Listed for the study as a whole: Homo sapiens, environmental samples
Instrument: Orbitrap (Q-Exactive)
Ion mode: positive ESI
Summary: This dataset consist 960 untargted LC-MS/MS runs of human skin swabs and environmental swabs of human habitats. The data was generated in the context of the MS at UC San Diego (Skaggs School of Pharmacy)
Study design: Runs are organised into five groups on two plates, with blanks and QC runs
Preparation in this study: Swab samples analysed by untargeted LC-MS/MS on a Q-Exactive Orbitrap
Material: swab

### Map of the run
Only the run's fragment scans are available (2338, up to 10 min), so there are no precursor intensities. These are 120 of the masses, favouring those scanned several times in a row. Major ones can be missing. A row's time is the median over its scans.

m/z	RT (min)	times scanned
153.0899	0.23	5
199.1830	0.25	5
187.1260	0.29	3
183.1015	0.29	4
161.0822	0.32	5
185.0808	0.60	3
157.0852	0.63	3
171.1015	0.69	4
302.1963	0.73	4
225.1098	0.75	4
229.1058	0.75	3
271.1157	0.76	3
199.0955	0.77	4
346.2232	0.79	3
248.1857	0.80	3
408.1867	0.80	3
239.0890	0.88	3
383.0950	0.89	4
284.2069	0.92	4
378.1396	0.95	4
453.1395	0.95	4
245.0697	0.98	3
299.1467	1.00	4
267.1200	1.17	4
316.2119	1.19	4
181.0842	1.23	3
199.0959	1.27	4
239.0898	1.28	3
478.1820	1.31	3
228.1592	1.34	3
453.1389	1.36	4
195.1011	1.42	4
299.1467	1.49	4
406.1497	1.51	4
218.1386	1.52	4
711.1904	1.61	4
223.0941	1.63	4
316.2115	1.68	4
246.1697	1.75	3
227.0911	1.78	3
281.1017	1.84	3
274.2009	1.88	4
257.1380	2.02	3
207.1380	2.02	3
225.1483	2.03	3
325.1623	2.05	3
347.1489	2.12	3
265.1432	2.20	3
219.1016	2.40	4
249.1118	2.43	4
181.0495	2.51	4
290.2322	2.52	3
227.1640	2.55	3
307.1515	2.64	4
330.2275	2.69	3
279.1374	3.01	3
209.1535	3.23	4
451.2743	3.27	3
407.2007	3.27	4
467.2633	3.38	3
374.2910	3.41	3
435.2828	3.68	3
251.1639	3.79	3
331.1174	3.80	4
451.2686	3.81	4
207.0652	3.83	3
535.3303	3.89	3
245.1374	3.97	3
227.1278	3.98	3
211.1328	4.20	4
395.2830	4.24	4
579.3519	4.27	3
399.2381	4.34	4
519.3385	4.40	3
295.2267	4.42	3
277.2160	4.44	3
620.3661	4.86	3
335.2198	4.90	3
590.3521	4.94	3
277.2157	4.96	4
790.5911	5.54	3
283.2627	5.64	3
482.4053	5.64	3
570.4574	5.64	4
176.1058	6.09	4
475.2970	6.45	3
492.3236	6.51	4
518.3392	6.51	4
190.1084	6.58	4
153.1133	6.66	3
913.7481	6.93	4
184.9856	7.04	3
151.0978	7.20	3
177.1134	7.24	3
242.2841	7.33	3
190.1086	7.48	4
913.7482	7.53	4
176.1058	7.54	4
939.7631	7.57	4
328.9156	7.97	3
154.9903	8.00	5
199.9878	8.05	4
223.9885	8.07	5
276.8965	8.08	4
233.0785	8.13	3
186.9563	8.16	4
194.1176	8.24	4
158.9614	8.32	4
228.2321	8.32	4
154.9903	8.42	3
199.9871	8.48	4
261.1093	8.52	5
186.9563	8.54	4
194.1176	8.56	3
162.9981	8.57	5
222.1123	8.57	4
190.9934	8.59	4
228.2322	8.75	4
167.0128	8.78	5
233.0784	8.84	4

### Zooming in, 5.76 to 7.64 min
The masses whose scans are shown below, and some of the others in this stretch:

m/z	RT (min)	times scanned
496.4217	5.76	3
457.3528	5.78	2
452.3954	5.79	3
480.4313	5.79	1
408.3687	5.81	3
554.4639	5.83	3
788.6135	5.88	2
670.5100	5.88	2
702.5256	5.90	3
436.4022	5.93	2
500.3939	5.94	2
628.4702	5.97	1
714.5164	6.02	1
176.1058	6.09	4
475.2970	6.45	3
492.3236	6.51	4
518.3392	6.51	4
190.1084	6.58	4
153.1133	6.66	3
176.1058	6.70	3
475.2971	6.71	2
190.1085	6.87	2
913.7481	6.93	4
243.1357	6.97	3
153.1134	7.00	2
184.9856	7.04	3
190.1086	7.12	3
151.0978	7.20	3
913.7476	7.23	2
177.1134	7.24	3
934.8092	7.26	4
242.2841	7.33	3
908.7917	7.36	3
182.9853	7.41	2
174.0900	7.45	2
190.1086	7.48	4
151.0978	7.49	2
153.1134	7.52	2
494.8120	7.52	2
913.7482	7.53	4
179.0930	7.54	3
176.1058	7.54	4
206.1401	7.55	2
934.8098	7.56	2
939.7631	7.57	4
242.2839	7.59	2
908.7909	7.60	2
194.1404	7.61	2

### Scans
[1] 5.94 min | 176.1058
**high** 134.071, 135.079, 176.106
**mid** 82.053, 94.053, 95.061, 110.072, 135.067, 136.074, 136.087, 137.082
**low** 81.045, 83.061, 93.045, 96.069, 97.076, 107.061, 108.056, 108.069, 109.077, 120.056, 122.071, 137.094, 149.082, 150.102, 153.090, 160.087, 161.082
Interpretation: Fragments with one fitting formula: 136.087 C7H10N3+, 134.071 C7H8N3+, 122.071 C6H8N3+, 120.056 C6H6N3+, 110.072 C5H8N3+, 109.077 C6H9N2+. No confident formula. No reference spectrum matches.

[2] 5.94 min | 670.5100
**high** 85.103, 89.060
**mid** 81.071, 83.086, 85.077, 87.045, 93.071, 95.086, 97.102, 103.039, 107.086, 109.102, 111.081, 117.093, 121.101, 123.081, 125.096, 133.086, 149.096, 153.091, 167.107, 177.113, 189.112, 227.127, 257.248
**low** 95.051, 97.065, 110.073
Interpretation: Likely formula C34H68O11 ([M+NH4]+, ion C34H72NO11+). A better scan would help confirm this. (p = 0.87).
Peaks:
- 81.071 = C6H9+
- 83.086 = C6H11+
- 87.045 = C4H7O2+
- 89.060 = C4H9O2+
- 95.086 = C7H11+
- 97.065 = C6H9O+
- 97.102 = C7H13+
- 103.039 = C4H7O3+
- 107.086 = C8H11+
- 109.102 = C8H13+
- 111.081 = C7H11O+
- 167.107 = C10H15O2+
- 177.113 = C8H17O4+
- 189.112 = C9H17O4+
- 227.127 = C12H19O4+
- 257.248 = C16H33O2+
Candidates for C34H68O11 [M+NH4]+, with the chance of each:
- CCCCCCCCCCCCCCCCOCCOCCOCCOCCOCCOCCOCCOCCOCC(=O)O: 47%
- not listed: 53%

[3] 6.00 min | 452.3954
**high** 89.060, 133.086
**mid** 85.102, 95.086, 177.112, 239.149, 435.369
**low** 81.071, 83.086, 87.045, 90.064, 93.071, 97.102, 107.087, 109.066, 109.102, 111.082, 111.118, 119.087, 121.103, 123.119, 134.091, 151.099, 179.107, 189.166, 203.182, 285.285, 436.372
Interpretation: Tentatively CCCCCCCCCCCCCCOCCOCCOCCOCCOCCO or a related isomer (C24H50O6, [M+NH4]+). (p = 0.53).
Peaks:
- 81.071 = C6H9+
- 83.086 = C6H11+
- 85.102 = C6H13+
- 95.086 = C7H11+
- 97.102 = C7H13+
- 109.102 = C8H13+
- 179.107 = C11H15O2+
- 239.149 = C10H23O6+
- 435.369 = C24H51O6+ (NH3 lost)

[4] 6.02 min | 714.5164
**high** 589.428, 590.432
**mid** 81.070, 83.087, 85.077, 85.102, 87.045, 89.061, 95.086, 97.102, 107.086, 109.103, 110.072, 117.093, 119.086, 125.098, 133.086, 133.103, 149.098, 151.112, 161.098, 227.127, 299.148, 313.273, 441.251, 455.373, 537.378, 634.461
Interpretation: Tentative composition C39H72NO10+. A better scan would help confirm this.

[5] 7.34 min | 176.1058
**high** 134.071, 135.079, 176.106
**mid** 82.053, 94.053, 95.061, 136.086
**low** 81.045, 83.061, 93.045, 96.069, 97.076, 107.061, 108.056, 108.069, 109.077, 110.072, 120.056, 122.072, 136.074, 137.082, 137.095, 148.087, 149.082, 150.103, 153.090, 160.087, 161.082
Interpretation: Fragments with one fitting formula: 137.082 C6H9N4+, 134.071 C7H8N3+, 122.072 C6H8N3+, 120.056 C6H6N3+, 110.072 C5H8N3+. No confident formula. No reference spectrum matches.

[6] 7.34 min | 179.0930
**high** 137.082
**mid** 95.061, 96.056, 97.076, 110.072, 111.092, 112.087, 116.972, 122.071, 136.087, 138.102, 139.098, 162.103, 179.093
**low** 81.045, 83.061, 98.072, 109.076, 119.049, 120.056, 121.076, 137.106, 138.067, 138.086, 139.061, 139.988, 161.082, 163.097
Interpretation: Likely formula C8H10N4O ([M+H]+, ion C8H11N4O+). (p = 0.83).
Peaks:
- 81.045 = C4H5N2+ (C4H6N2O lost)
- 83.061 = C4H7N2+ (C4H4N2O lost)
- 95.061 = C5H7N2+ (C3H4N2O lost)
- 96.056 = C4H6N3+ (C4H5NO lost)
- 97.076 = C5H9N2+ (C3H2N2O lost)
- 98.072 = C4H8N3+ (C4H3NO lost)
- 109.076 = C6H9N2+ (C2H2N2O lost)
- 110.072 = C5H8N3+ (C3H3NO lost)
- 111.092 = C6H11N2+ (C2N2O lost)
- 112.087 = C5H10N3+ (C3HNO lost)
- 120.056 = C6H6N3+ (C2H5NO lost)
- 121.076 = C7H9N2+ (CH2N2O lost)
- 122.071 = C6H8N3+ (C2H3NO lost)
- 136.087 = C7H10N3+ (HNCO lost)
- 137.082 = C6H9N4+ (C2H2O lost)
- 138.067 = C6H8N3O+ (C2H3N lost)
- 139.061 = C5H7N4O+ (C3H4 lost)
- 161.082 = C8H9N4+ (H2O lost)
- 179.093 = precursor

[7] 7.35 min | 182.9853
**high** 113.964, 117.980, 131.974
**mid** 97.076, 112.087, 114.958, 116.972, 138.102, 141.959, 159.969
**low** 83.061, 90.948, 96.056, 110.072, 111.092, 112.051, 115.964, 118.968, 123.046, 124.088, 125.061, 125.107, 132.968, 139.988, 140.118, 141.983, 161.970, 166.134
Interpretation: Reads as inorganic or metal-containing ion. (p = 0.80)

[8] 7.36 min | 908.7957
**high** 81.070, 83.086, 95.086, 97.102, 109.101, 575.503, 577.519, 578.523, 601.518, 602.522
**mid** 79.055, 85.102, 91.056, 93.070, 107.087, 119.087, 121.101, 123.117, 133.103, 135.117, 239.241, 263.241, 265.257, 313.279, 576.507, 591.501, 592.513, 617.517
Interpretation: Tentative composition C55H106NO8+.
Peaks:
- 79.055 = C6H7+
- 81.070 = C6H9+
- 83.086 = C6H11+
- 85.102 = C6H13+
- 93.070 = C7H9+
- 95.086 = C7H11+
- 97.102 = C7H13+
- 109.101 = C8H13+
- 123.117 = C9H15+
- 135.117 = C10H15+
- 575.503 = C37H67O4+
- 577.519 = C37H69O4+
- 591.501 = C37H67O5+

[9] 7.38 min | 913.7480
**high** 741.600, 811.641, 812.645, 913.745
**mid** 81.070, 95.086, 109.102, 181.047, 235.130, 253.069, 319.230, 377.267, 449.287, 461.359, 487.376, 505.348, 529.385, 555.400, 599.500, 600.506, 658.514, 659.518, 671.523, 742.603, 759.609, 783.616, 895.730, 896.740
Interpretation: Tentative composition C55H102NaO8+.
Peaks:
- 81.070 = C6H9+
- 95.086 = C7H11+
- 109.102 = C8H13+
- 181.047 = C7H10NaO4+
- 235.130 = C12H20NaO3+
- 253.069 = C10H14NaO6+
- 377.267 = C21H38NaO4+
- 449.287 = C24H42NaO6+
- 461.359 = C27H50NaO4+
- 487.376 = C29H52NaO4+
- 599.500 = C37H68NaO4+
- 658.514 = C39H71NaO6+•
- 671.523 = C40H72NaO6+
- 741.600 = C45H82NaO6+
- 759.609 = C45H84NaO7+
- 783.616 = C47H84NaO7+
- 811.641 = C49H88NaO7+
- 913.745 = precursor

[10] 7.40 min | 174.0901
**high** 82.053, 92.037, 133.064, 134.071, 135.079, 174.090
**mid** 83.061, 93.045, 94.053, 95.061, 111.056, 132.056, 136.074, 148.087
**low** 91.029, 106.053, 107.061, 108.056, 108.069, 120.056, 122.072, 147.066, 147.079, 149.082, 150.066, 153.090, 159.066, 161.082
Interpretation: Fragments with one fitting formula: 134.071 C7H8N3+, 132.056 C7H6N3+, 120.056 C6H6N3+, 107.061 C6H7N2+. No confident formula. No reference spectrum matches.

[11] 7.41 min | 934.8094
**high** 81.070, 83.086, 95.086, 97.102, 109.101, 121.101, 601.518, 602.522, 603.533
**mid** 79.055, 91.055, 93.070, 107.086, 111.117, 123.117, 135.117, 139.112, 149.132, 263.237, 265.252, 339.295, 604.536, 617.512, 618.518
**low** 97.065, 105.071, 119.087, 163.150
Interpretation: Likely formula C57H104O8 ([M+NH4]+, ion C57H108NO8+). (p = 0.79).
Peaks:
- 79.055 = C6H7+
- 81.070 = C6H9+
- 83.086 = C6H11+
- 91.055 = C7H7+
- 93.070 = C7H9+
- 95.086 = C7H11+
- 97.065 = C6H9O+
- 97.102 = C7H13+
- 107.086 = C8H11+
- 109.101 = C8H13+
- 111.117 = C8H15+
- 123.117 = C9H15+
- 135.117 = C10H15+
- 139.112 = C9H15O+
- 149.132 = C11H17+
- 263.237 = C18H31O+
- 265.252 = C18H33O+
- 601.518 = C39H69O4+

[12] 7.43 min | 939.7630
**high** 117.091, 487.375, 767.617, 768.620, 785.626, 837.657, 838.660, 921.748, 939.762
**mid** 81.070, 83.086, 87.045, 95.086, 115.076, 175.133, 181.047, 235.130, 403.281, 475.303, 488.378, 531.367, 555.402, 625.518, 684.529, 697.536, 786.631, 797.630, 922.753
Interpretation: Likely formula C57H104O8 ([M+Na]+, ion C57H104NaO8+). A better scan would help confirm this. (p = 0.75).
Peaks:
- 81.070 = C6H9+
- 83.086 = C6H11+
- 87.045 = C4H7O2+
- 95.086 = C7H11+
- 115.076 = C6H11O2+
- 117.091 = C6H13O2+
- 175.133 = C9H19O3+
- 181.047 = C7H10NaO4+
- 235.130 = C12H20NaO3+
- 403.281 = C23H40NaO4+
- 475.303 = C26H44NaO6+
- 487.375 = C29H52NaO4+
- 555.402 = C33H56NaO5+
- 684.529 = C41H73NaO6+•
- 697.536 = C42H74NaO6+
- 767.617 = C47H84NaO6+
- 785.626 = C47H86NaO7+
- 797.630 = C48H86NaO7+
- 837.657 = C51H90NaO7+
- 939.762 = precursor

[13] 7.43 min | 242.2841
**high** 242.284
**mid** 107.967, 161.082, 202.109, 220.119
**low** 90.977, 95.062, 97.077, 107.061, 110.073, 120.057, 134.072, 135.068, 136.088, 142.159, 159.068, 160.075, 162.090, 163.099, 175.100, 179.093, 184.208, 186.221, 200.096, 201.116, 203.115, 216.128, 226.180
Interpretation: Tentative composition C16H36N+.

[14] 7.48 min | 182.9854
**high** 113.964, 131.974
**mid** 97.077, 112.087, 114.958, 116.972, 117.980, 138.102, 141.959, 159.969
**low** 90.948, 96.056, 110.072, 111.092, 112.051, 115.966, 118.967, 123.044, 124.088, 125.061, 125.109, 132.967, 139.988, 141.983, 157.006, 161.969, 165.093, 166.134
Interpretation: Reads as inorganic or metal-containing ion. (p = 0.80)

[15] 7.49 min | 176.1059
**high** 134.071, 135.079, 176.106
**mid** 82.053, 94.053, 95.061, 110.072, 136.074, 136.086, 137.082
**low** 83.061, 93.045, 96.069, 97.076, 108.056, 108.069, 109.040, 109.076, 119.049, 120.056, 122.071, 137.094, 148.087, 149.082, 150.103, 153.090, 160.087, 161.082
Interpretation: Fragments with one fitting formula: 149.082 C7H9N4+, 134.071 C7H8N3+, 122.071 C6H8N3+, 120.056 C6H6N3+, 110.072 C5H8N3+, 109.076 C6H9N2+. No confident formula. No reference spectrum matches.

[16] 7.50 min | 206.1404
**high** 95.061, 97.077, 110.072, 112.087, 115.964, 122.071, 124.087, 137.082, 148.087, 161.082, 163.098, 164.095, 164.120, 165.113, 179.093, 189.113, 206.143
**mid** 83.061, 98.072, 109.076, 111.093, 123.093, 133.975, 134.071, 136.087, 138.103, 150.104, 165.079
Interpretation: Neutral losses: NH3 to 189.113, C2H7N to 161.082. Fragments with one fitting formula: 148.087 C8H10N3+, 138.103 C7H12N3+, 137.082 C6H9N4+, 136.087 C7H10N3+, 134.071 C7H8N3+, 124.087 C6H10N3+, 122.071 C6H8N3+, 112.087 C5H10N3+, 109.076 C6H9N2+, 97.077 C5H9N2+, 95.061 C5H7N2+, 83.061 C4H7N2+. No confident formula. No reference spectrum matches.

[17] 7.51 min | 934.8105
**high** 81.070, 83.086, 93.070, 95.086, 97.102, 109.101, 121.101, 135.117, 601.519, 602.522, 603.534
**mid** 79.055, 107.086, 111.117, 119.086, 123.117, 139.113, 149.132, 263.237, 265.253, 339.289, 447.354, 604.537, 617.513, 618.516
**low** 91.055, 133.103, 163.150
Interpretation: Likely formula C57H104O8 ([M+NH4]+, ion C57H108NO8+). (p = 0.79).
Peaks:
- 79.055 = C6H7+
- 81.070 = C6H9+
- 83.086 = C6H11+
- 93.070 = C7H9+
- 95.086 = C7H11+
- 97.102 = C7H13+
- 107.086 = C8H11+
- 109.101 = C8H13+
- 111.117 = C8H15+
- 119.086 = C9H11+
- 123.117 = C9H15+
- 135.117 = C10H15+
- 149.132 = C11H17+
- 263.237 = C18H31O+
- 265.253 = C18H33O+
- 339.289 = C21H39O3+
- 601.519 = C39H69O4+
- 603.534 = C39H71O4+
- 617.513 = C39H69O5+

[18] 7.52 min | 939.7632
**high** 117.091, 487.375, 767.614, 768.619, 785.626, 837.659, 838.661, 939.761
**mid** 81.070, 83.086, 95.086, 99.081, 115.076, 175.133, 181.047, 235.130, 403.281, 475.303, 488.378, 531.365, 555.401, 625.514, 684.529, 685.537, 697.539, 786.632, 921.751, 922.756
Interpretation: Likely formula C57H104O8 ([M+Na]+, ion C57H104NaO8+). A better scan would help confirm this. (p = 0.75).
Peaks:
- 81.070 = C6H9+
- 83.086 = C6H11+
- 95.086 = C7H11+
- 99.081 = C6H11O+
- 115.076 = C6H11O2+
- 117.091 = C6H13O2+
- 175.133 = C9H19O3+
- 181.047 = C7H10NaO4+
- 235.130 = C12H20NaO3+
- 403.281 = C23H40NaO4+
- 475.303 = C26H44NaO6+
- 487.375 = C29H52NaO4+
- 531.365 = C30H52NaO6+
- 555.401 = C33H56NaO5+
- 684.529 = C41H73NaO6+•
- 685.537 = C41H74NaO6+
- 697.539 = C42H74NaO6+
- 767.614 = C47H84NaO6+
- 785.626 = C47H86NaO7+
- 786.632 = C47H87NaO7+•
- 837.659 = C51H90NaO7+
- 921.751 = C57H102NaO7+ (H2O lost)
- 939.761 = precursor

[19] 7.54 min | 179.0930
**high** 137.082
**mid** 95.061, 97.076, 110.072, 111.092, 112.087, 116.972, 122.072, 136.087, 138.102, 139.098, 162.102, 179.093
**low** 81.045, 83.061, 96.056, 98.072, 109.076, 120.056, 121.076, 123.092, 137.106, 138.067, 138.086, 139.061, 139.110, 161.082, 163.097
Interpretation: Likely formula C8H10N4O ([M+H]+, ion C8H11N4O+). (p = 0.83).
Peaks:
- 81.045 = C4H5N2+ (C4H6N2O lost)
- 83.061 = C4H7N2+ (C4H4N2O lost)
- 95.061 = C5H7N2+ (C3H4N2O lost)
- 96.056 = C4H6N3+ (C4H5NO lost)
- 97.076 = C5H9N2+ (C3H2N2O lost)
- 98.072 = C4H8N3+ (C4H3NO lost)
- 109.076 = C6H9N2+ (C2H2N2O lost)
- 110.072 = C5H8N3+ (C3H3NO lost)
- 111.092 = C6H11N2+ (C2N2O lost)
- 112.087 = C5H10N3+ (C3HNO lost)
- 120.056 = C6H6N3+ (C2H5NO lost)
- 121.076 = C7H9N2+ (CH2N2O lost)
- 122.072 = C6H8N3+ (C2H3NO lost)
- 136.087 = C7H10N3+ (HNCO lost)
- 137.082 = C6H9N4+ (C2H2O lost)
- 138.067 = C6H8N3O+ (C2H3N lost)
- 139.061 = C5H7N4O+ (C3H4 lost)
- 161.082 = C8H9N4+ (H2O lost)
- 179.093 = precursor

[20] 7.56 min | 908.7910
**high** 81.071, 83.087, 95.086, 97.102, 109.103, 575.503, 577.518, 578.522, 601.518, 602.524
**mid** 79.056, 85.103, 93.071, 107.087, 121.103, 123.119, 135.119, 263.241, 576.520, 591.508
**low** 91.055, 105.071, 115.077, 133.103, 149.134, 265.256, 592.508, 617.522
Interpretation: Tentative composition C55H106NO8+. This ion alone may not settle the call.

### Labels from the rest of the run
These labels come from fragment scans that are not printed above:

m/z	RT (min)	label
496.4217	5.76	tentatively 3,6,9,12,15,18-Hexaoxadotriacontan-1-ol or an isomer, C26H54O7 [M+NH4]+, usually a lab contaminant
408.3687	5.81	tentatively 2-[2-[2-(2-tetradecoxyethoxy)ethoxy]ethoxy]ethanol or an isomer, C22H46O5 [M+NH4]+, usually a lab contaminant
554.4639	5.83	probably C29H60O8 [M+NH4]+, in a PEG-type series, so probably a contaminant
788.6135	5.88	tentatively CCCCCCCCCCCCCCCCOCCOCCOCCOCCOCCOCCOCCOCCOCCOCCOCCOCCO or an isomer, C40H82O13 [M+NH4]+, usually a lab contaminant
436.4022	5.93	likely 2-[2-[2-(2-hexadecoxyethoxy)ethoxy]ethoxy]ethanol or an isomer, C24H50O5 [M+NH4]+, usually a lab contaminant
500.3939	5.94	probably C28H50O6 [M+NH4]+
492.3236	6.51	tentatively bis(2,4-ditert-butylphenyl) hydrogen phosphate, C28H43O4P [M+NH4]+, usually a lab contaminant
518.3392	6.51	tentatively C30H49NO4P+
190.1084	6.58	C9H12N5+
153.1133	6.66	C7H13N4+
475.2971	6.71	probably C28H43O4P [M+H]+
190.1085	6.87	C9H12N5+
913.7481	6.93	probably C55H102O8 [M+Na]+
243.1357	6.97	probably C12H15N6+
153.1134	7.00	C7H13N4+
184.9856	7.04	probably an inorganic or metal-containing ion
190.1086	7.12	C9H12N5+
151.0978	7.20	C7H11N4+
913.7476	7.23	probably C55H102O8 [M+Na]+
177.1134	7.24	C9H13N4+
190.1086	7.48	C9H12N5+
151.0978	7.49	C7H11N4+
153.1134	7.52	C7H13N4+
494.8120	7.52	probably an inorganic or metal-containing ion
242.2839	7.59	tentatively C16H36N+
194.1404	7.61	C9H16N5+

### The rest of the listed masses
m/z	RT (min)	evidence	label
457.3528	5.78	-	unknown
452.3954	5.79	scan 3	tentatively CCCCCCCCCCCCCCOCCOCCOCCOCCOCCO or an isomer, C24H50O6 [M+NH4]+, usually a lab contaminant
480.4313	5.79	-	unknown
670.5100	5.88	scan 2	probably C34H68O11 [M+NH4]+
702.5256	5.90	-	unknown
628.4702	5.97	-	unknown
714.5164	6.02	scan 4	tentatively C39H72NO10+
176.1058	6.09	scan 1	unknown
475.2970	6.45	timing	probably [M+H]+ of the molecule that gives 492.3236 (C28H43O4P), usually a lab contaminant
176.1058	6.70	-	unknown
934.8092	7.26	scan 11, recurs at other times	probably C57H104O8 [M+NH4]+ (perhaps background, or a peak's tail)
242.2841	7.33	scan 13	tentatively C16H36N+
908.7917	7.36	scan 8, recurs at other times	tentatively C55H106NO8+ (perhaps background, or a peak's tail)
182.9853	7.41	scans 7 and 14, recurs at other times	probably an inorganic or metal-containing ion (perhaps background, or a peak's tail)
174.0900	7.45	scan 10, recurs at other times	unknown (perhaps background, or a peak's tail)
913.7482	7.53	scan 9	tentatively C55H102NaO8+
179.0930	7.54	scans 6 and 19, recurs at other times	probably C8H10N4O [M+H]+ (perhaps background, or a peak's tail)
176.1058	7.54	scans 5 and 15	unknown
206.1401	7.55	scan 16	unknown
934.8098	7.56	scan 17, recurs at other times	probably C57H104O8 [M+NH4]+ (perhaps background, or a peak's tail)
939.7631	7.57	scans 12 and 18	probably C57H104O8 [M+Na]+
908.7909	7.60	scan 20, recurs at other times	tentatively C55H106NO8+ (perhaps background, or a peak's tail)

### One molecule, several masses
- At 6.51 min, 2 masses probably come from one molecule, tentatively bis(2,4-ditert-butylphenyl) hydrogen phosphate (C28H43O4P), usually a lab contaminant: 492.3236 [M+NH4]+ and 475.2970 [M+H]+.